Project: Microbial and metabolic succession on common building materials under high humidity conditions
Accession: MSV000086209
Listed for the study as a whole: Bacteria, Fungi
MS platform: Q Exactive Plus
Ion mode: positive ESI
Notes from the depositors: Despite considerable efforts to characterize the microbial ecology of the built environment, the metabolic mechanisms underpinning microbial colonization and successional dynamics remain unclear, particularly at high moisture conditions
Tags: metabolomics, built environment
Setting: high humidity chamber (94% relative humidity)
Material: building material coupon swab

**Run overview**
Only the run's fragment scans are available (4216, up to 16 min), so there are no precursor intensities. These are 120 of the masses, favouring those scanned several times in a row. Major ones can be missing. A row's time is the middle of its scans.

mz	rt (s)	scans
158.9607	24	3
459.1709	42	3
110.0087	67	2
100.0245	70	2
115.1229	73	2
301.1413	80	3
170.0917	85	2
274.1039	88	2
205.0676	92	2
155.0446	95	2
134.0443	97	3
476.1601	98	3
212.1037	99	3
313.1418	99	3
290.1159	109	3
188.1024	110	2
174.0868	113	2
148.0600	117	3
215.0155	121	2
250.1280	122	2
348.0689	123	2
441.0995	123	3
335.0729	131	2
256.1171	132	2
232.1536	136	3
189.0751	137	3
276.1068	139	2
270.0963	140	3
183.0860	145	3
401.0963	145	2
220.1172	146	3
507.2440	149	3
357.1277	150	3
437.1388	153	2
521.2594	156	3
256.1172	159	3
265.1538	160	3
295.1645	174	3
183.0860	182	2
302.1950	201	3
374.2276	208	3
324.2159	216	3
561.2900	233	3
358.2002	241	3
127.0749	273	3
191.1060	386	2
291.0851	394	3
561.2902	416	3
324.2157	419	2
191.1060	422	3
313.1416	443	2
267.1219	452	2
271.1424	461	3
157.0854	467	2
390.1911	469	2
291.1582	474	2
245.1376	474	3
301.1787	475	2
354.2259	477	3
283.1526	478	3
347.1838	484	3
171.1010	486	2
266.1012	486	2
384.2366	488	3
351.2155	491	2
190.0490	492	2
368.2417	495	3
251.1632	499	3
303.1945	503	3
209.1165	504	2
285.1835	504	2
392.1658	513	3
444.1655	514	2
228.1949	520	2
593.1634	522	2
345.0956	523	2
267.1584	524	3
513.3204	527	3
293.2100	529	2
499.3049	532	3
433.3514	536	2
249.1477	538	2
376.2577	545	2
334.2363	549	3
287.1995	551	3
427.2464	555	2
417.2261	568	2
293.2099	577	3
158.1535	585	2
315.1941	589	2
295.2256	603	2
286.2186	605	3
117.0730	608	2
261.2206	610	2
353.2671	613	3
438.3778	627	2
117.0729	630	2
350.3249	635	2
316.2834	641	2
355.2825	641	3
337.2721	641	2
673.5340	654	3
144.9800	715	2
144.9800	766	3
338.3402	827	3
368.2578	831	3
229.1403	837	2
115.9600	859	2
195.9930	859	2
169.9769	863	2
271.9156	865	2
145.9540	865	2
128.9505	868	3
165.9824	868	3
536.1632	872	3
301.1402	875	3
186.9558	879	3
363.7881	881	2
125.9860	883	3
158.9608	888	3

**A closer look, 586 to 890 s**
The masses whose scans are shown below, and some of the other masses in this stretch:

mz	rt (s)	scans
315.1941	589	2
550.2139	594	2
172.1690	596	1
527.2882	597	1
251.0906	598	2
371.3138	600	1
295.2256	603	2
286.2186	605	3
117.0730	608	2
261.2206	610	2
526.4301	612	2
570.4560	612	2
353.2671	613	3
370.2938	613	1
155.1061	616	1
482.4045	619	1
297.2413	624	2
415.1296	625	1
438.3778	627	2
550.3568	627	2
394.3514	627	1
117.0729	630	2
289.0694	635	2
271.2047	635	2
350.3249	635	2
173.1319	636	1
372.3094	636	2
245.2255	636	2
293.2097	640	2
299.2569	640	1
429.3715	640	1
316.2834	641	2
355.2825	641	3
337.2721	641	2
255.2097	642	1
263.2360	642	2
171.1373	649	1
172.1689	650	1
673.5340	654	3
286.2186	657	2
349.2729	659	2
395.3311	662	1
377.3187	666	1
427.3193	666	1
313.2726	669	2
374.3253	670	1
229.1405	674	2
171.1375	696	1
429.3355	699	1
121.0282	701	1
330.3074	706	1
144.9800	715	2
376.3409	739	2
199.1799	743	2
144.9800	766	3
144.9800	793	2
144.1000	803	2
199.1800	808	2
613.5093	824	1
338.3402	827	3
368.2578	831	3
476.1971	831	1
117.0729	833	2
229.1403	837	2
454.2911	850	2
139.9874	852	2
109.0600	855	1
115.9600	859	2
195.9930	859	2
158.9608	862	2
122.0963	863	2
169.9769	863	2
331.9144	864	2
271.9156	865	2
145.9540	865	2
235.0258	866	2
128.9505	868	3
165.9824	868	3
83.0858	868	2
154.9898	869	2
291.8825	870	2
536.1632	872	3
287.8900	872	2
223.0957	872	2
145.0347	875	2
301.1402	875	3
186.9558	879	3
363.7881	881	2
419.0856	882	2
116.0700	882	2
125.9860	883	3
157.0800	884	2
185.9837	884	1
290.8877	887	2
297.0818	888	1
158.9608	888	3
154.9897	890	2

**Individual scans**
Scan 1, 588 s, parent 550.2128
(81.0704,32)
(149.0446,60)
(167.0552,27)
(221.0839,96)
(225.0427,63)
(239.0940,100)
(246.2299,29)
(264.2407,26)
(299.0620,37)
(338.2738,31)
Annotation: By mass alone: 149.0446 C5H9O5+, 81.0704 C6H9+.

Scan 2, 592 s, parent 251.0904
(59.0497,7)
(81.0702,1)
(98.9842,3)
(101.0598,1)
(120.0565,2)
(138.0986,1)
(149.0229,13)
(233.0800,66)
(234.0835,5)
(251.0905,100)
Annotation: Ion C13H15O5+, likely [M+H]+ of C13H14O5; structure open.
Assigned peaks:
- 59.0497 C3H7O+
- 149.0229 C8H5O3+
- 233.0800 C13H13O4+
- 251.0905 precursor
Structure candidates for C13H14O5 [M+H]+, most likely first:
- Citrinin, CC1=c2c(C)c(O)c(C(=O)O)c(O)c2=COC1C (29%)
- 4-(1,3-benzodioxol-5-yl)-3,3-dimethyl-4-oxobutanoic acid, CC(C)(CC(=O)O)C(=O)c1ccc2c(c1)OCO2 (5%)
- 4-(1,3-benzodioxol-5-yl)-2,3-dimethyl-4-oxobutanoic acid, CC(C(=O)O)C(C)C(=O)c1ccc2c(c1)OCO2 (5%)
- 4-(1,3-benzodioxol-5-yl)-2,2-dimethyl-4-oxobutanoic acid, CC(C)(CC(=O)c1ccc2c(c1)OCO2)C(=O)O (5%)
- something else (56%)

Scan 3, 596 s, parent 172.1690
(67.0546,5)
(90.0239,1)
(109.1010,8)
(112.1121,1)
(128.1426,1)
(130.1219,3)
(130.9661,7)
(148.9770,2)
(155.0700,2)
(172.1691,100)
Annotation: Ion C10H22NO+, likely [M+H]+ of C10H21NO; structure open.
Assigned peaks:
- 67.0546 C5H7+
- 109.1010 C8H13+
- 112.1121 C7H14N+
- 128.1426 C8H18N+
- 130.1219 C7H16NO+
- 172.1691 precursor

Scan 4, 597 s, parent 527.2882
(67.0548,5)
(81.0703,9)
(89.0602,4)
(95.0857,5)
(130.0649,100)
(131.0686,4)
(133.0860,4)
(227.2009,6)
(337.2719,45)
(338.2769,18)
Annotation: By mass alone: 130.0649 C9H8N+, 81.0703 C6H9+, 67.0548 C5H7+.

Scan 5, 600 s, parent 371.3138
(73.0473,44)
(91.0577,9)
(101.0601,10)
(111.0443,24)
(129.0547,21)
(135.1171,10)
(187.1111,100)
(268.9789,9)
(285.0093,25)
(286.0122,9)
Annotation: Best ion formula, uncertain: C22H43O4+.

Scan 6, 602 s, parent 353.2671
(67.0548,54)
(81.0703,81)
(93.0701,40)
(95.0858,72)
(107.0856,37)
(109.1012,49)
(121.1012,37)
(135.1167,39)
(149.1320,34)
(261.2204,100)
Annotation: [M+H]+ of MG 18:3, C21H36O4.
Assigned peaks:
- 67.0548 C5H7+
- 81.0703 C6H9+
- 93.0701 C7H9+
- 95.0858 C7H11+
- 107.0856 C8H11+
- 109.1012 C8H13+
- 121.1012 C9H13+
- 135.1167 C10H15+
- 149.1320 C11H17+
- 261.2204 C18H29O+

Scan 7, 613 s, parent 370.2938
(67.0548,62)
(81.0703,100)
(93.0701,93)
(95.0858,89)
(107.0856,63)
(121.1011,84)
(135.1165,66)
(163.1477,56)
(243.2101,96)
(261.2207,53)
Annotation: Elutes with scan 6, and together they fit one molecule, C21H36O4, as [M+H]+ there and [M+NH4]+ here. C21H36O4, [M+NH4]+: MG 18:3 or an isomer (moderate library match).
Assigned peaks:
- 81.0703 C6H9+
- 93.0701 C7H9+
- 95.0858 C7H11+
- 107.0856 C8H11+
- 121.1011 C9H13+
- 135.1165 C10H15+
- 163.1477 C12H19+
- 243.2101 C18H27+
- 261.2207 C18H29O+

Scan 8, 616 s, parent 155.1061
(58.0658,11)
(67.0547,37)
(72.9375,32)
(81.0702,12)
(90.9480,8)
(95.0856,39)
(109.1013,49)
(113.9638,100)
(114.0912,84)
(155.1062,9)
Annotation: Ion C9H15O2+, likely [M+H]+ of C9H14O2; structure open. Some main peaks are unassigned, so the spectrum may be mixed.

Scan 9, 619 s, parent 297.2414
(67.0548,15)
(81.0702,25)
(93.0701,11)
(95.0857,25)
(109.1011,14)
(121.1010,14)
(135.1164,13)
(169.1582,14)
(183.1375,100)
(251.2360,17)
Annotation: The ion is C18H33O3+.
Assigned peaks:
- 67.0548 C5H7+
- 81.0702 C6H9+
- 93.0701 C7H9+
- 95.0857 C7H11+
- 109.1011 C8H13+
- 121.1010 C9H13+
- 135.1164 C10H15+
- 169.1582 C11H21O+
- 183.1375 C11H19O2+
- 251.2360 C17H31O+

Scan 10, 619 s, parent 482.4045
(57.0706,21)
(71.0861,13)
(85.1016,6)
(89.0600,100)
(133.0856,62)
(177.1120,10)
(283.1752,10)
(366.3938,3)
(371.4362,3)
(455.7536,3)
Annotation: Ion C25H56NO7+, likely [M+NH4]+ of C25H52O7; structure open.
Assigned peaks:
- 57.0706 C4H9+
- 71.0861 C5H11+
- 85.1016 C6H13+
- 283.1752 C12H27O7+

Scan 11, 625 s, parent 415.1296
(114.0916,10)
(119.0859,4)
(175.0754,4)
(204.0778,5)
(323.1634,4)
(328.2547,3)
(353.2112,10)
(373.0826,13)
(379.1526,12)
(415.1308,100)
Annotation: By mass alone: 119.0859 C9H11+, 114.0916 C6H12NO+.

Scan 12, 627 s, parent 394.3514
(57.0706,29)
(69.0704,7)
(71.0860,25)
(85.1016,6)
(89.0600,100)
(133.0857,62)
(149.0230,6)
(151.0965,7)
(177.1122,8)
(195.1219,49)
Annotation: Ion C21H48NO5+, likely [M+NH4]+ of C21H44O5; structure open.
Assigned peaks:
- 57.0706 C4H9+
- 69.0704 C5H9+
- 71.0860 C5H11+
- 85.1016 C6H13+
- 151.0965 C6H15O4+
- 195.1219 C8H19O5+

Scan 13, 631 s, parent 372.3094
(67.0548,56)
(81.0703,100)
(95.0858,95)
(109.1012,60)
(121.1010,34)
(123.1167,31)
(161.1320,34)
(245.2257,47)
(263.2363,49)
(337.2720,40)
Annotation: [M+NH4]+ of MG 18:2, C21H38O4; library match, given at the level the spectrum supports.
Assigned peaks:
- 81.0703 C6H9+
- 95.0858 C7H11+
- 109.1012 C8H13+
- 121.1010 C9H13+
- 123.1167 C9H15+
- 161.1320 C12H17+
- 245.2257 C18H29+
- 263.2363 C18H31O+

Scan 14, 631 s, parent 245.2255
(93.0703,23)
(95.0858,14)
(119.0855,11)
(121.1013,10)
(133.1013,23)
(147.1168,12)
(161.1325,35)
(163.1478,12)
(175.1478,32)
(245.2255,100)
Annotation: The ion is C18H29+.
Assigned peaks:
- 93.0703 C7H9+
- 95.0858 C7H11+
- 119.0855 C9H11+
- 121.1013 C9H13+
- 133.1013 C10H13+
- 147.1168 C11H15+
- 161.1325 C12H17+
- 163.1478 C12H19+
- 175.1478 C13H19+
- 245.2255 precursor

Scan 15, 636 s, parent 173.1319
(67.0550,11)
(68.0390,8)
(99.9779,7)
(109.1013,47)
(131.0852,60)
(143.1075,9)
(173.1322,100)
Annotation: The ion is C13H17+.
Assigned peaks:
- 67.0550 C5H7+
- 109.1013 C8H13+
- 131.0852 C10H11+
- 173.1322 precursor

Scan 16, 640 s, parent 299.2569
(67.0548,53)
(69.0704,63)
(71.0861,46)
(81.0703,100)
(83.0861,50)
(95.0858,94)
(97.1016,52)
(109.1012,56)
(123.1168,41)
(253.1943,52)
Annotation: The ion is C18H35O3+.
Assigned peaks:
- 67.0548 C5H7+
- 69.0704 C5H9+
- 71.0861 C5H11+
- 81.0703 C6H9+
- 83.0861 C6H11+
- 95.0858 C7H11+
- 97.1016 C7H13+
- 109.1012 C8H13+
- 123.1168 C9H15+

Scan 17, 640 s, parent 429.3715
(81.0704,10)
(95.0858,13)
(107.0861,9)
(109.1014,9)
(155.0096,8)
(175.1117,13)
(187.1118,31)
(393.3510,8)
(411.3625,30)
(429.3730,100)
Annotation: The ion is C29H49O2+.
Assigned peaks:
- 81.0704 C6H9+
- 95.0858 C7H11+
- 107.0861 C8H11+
- 109.1014 C8H13+
- 175.1117 C12H15O+
- 187.1118 C13H15O+
- 393.3510 C29H45+
- 411.3625 C29H47O+
- 429.3730 precursor

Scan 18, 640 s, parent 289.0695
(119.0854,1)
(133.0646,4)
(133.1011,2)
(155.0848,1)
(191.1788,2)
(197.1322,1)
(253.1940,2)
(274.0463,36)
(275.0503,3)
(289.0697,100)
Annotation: Ion C15H13O6+, likely [M+H]+ of C15H12O6; structure open.
Assigned peaks:
- 133.0646 C9H9O+
- 274.0463 C14H10O6+•
- 289.0697 precursor

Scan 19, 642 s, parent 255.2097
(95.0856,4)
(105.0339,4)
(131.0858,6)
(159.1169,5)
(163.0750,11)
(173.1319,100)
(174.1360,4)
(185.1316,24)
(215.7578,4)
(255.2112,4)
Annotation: The ion is C19H27+.
Assigned peaks:
- 131.0858 C10H11+
- 159.1169 C12H15+
- 173.1319 C13H17+
- 185.1316 C14H17+
- 255.2112 precursor

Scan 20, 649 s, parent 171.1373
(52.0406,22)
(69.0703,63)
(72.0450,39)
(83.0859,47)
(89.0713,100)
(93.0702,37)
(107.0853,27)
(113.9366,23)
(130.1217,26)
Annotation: Ion C10H19O2+, likely [M+H]+ of C10H18O2; structure open.

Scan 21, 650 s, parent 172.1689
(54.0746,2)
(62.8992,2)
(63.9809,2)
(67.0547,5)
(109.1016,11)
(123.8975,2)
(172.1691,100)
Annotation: The ion is C10H22NO+.
Assigned peaks:
- 67.0547 C5H7+
- 109.1016 C8H13+
- 172.1691 precursor

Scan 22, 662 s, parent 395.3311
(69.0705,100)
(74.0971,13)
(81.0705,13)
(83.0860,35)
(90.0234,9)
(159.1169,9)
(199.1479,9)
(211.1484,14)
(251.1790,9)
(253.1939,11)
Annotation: The ion is C28H43O+. Class: Steroids and steroid derivatives.
Assigned peaks:
- 69.0705 C5H9+
- 81.0705 C6H9+
- 83.0860 C6H11+
- 159.1169 C12H15+
- 199.1479 C15H19+
- 211.1484 C16H19+
- 251.1790 C19H23+
- 253.1939 C19H25+

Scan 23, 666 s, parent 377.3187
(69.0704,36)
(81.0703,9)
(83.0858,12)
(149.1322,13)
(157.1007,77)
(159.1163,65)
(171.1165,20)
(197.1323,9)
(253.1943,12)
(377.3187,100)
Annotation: The ion is C28H41+.
Assigned peaks:
- 69.0704 C5H9+
- 81.0703 C6H9+
- 83.0858 C6H11+
- 149.1322 C11H17+
- 157.1007 C12H13+
- 159.1163 C12H15+
- 171.1165 C13H15+
- 197.1323 C15H17+
- 253.1943 C19H25+
- 377.3187 precursor
Structure candidates for C28H44O2 [M+H-2H2O]+, most likely first:
- CC1=C(C=CC2=CCCC3(C)C2CCC3C(C)C=CC(C)C(C)C)CC(O)CC1O (6%)
- CC(C)C(C)C=CC(C)C1CCC2C3=C(CCC21C)C1(C)CCC(O)CC1(O)C=C3 (in silico) (5%)
- something else (89%)

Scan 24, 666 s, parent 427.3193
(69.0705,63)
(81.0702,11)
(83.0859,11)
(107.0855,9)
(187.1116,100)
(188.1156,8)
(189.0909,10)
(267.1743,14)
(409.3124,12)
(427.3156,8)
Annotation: The ion is C28H43O3+.
Assigned peaks:
- 69.0705 C5H9+
- 81.0702 C6H9+
- 83.0859 C6H11+
- 107.0855 C8H11+
- 187.1116 C13H15O+
- 189.0909 C12H13O2+
- 267.1743 C19H23O+
- 427.3156 precursor

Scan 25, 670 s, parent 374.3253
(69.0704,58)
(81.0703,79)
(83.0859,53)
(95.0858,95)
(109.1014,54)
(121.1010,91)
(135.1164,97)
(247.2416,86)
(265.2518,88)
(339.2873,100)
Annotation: Lipid MG 18:1 (C21H40O4, [M+NH4]+), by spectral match.
Assigned peaks:
- 81.0703 C6H9+
- 83.0859 C6H11+
- 95.0858 C7H11+
- 109.1014 C8H13+
- 121.1010 C9H13+
- 135.1164 C10H15+
- 247.2416 C18H31+
- 265.2518 C18H33O+

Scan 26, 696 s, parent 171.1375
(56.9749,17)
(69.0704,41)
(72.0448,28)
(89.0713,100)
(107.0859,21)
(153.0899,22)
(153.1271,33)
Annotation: Ion C10H19O2+, likely [M+H]+ of C10H18O2; structure open.

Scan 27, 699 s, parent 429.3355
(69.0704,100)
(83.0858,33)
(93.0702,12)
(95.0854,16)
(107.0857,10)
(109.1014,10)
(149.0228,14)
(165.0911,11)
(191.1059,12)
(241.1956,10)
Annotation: Tentatively Ergosterol peroxide, CC(C)C(C)C=CC(C)C1CCC2C1(C)CCC1C23C=CC2(CC(O)CCC12C)OO3 (C28H44O3, [M+H]+).
Assigned peaks:
- 69.0704 C5H9+
- 83.0858 C6H11+
- 93.0702 C7H9+
- 95.0854 C7H11+
- 107.0857 C8H11+
- 109.1014 C8H13+
- 149.0228 C8H5O3+
- 165.0911 C10H13O2+
- 191.1059 C12H15O2+
- 241.1956 C18H25+
Structure candidates for C28H44O3 [M+H]+, most likely first:
- Ergosterol peroxide, CC(C)C(C)C=CC(C)C1CCC2C1(C)CCC1C23C=CC2(CC(O)CCC12C)OO3 (56%)
- 3beta,5alpha-dihydroxyergosta-7,22-dien-6-one, CC(C)C(C)C=CC(C)C1CCC2C3=CC(=O)C4(O)CC(O)CCC4(C)C3CCC21C (8%)
- CC(C)C(C)C=CC(C)C1CCC2C3C4=CC5(CC(O)CCC5(C)C3CCC12C)OO4 (6%)
- CC1=C(C2C=C3C(CCC4(C)C3CCC4C(C)C=CC(C)C(C)C)OO2)CC(O)CC1 (4%)
- something else (26%)

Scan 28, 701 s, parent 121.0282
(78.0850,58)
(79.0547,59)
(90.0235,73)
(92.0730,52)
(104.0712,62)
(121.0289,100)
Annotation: Best ion formula, uncertain: C7H5O2+. Possibly formed in the source. Some main peaks are unassigned, so the spectrum may be mixed.

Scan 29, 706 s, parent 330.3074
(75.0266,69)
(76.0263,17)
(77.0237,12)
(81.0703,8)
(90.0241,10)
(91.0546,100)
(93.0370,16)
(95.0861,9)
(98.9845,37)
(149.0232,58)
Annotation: By mass alone: 95.0861 C7H11+, 91.0546 C7H7+, 81.0703 C6H9+, 77.0237 C2H5O3+.

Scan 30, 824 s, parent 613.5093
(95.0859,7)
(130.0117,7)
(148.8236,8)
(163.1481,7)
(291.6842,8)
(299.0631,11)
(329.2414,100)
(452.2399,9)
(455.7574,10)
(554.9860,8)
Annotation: By mass alone: 163.1481 C12H19+, 95.0859 C7H11+.

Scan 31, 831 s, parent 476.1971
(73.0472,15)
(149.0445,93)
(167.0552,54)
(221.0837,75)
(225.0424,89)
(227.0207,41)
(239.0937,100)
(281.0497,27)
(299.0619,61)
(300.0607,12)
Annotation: By mass alone: 149.0445 C5H9O5+.

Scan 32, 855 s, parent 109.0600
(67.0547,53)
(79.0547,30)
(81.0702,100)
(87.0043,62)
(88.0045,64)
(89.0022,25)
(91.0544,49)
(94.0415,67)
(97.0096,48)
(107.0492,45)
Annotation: No confident match or formula.

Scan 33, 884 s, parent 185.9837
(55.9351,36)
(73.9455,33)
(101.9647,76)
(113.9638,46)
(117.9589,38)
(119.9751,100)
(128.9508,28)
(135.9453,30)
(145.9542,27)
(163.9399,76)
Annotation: Reads as inorganic or metal-containing ion.

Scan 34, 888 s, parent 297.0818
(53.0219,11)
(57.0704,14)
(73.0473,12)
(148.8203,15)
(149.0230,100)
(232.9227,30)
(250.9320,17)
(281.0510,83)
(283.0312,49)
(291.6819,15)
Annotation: Reads as siloxane background ion.

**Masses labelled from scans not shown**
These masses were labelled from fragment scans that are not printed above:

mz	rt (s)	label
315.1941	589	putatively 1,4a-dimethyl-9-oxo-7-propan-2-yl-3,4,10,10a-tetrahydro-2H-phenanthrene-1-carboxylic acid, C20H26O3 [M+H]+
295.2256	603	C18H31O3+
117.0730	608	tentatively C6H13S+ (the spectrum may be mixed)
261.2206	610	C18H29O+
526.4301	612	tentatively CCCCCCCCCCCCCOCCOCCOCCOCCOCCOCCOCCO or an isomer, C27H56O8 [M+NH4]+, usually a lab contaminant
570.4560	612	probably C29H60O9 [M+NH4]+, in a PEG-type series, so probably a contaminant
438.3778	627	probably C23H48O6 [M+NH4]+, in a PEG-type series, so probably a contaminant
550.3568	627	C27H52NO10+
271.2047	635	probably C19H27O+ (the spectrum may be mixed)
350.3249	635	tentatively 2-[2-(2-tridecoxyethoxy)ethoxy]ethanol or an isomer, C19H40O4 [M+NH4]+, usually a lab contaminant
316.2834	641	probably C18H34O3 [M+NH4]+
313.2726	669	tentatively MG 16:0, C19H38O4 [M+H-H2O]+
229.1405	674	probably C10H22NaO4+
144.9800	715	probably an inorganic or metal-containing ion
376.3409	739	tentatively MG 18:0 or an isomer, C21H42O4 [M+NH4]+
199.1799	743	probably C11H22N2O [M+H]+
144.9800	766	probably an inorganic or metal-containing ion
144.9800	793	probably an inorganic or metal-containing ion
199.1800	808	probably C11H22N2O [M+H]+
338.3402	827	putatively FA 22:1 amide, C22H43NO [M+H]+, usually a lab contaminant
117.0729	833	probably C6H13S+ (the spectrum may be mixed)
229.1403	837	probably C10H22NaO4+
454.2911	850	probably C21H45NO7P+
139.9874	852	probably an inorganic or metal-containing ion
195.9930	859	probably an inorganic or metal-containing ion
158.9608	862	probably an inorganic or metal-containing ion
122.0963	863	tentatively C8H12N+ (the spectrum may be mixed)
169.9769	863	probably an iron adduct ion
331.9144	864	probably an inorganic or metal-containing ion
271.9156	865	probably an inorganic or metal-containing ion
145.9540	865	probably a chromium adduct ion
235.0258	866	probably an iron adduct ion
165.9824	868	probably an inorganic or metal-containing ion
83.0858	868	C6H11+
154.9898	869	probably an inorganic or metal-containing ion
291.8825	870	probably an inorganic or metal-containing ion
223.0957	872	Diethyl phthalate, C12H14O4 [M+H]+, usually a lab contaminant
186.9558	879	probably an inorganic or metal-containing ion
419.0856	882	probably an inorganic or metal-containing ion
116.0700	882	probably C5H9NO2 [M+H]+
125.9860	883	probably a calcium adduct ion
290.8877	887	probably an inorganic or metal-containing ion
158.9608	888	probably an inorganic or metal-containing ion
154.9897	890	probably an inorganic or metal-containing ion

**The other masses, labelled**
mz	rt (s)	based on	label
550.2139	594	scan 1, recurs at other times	not assigned (perhaps background, or a peak's tail)
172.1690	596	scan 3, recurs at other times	probably C10H21NO [M+H]+ (perhaps background, or a peak's tail)
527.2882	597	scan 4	not assigned
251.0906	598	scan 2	probably C13H14O5 [M+H]+
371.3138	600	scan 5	tentatively C22H43O4+
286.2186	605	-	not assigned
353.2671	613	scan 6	MG 18:3, C21H36O4 [M+H]+
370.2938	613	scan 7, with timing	probably [M+NH4]+ of the molecule that gives 353.2671 (MG 18:3)
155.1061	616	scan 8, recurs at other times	probably C9H14O2 [M+H]+ (the spectrum may be mixed) (perhaps background, or a peak's tail)
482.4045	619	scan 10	probably C25H52O7 [M+NH4]+, in a PEG-type series, so probably a contaminant
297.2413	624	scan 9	C18H33O3+
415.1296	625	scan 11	not assigned
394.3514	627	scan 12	probably C21H44O5 [M+NH4]+, in a PEG-type series, so probably a contaminant
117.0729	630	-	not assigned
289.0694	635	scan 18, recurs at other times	probably C15H12O6 [M+H]+ (perhaps background, or a peak's tail)
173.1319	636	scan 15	C13H17+
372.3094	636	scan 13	putatively MG 18:2, C21H38O4 [M+NH4]+
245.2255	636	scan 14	C18H29+
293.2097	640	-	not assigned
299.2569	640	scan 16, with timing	probably [M+H]+ of the molecule that gives 316.2834 (C18H34O3)
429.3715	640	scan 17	C29H49O2+
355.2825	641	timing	probably [M+H]+ of the molecule that gives 372.3094 (putatively MG 18:2)
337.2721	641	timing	probably [M+H-H2O]+ of the molecule that gives 372.3094 (putatively MG 18:2)
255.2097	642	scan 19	C19H27+
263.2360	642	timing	probably [M+H-2H2O]+ of the molecule that gives 316.2834 (C18H34O3)
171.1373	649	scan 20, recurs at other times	probably C10H18O2 [M+H]+ (perhaps background, or a peak's tail)
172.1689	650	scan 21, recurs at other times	C10H22NO+ (perhaps background, or a peak's tail)
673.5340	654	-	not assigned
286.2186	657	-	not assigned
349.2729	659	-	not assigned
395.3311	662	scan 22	C28H43O+
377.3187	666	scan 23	C28H41+
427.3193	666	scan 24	C28H43O3+
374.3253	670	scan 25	putatively MG 18:1, C21H40O4 [M+NH4]+
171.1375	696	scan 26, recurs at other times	probably C10H18O2 [M+H]+ (perhaps background, or a peak's tail)
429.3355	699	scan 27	tentatively Ergosterol peroxide, C28H44O3 [M+H]+
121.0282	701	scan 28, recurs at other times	tentatively C7H5O2+ (the spectrum may be mixed) (perhaps background, or a peak's tail)
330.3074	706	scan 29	not assigned
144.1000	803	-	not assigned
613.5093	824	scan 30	not assigned
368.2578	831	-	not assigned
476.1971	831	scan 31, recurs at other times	not assigned (perhaps background, or a peak's tail)
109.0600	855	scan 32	not assigned
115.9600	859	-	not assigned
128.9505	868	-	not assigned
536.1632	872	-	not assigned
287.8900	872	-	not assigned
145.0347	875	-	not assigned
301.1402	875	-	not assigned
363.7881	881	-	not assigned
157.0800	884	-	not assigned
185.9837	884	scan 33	probably an inorganic or metal-containing ion
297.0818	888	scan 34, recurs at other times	probably a siloxane background ion (perhaps background, or a peak's tail)

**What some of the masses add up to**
- At 613 s, 2 masses probably come from one molecule, MG 18:3 (C21H36O4): 353.2671 [M+H]+ and 370.2938 [M+NH4]+.
- At 636 s, 3 masses probably come from one molecule, putatively MG 18:2 (C21H38O4): 372.3094 [M+NH4]+, 355.2825 [M+H]+ and 337.2721 [M+H-H2O]+.
- At 641 s, 3 masses probably come from one molecule, C18H34O3: 316.2834 [M+NH4]+, 299.2569 [M+H]+ and 263.2360 [M+H-2H2O]+.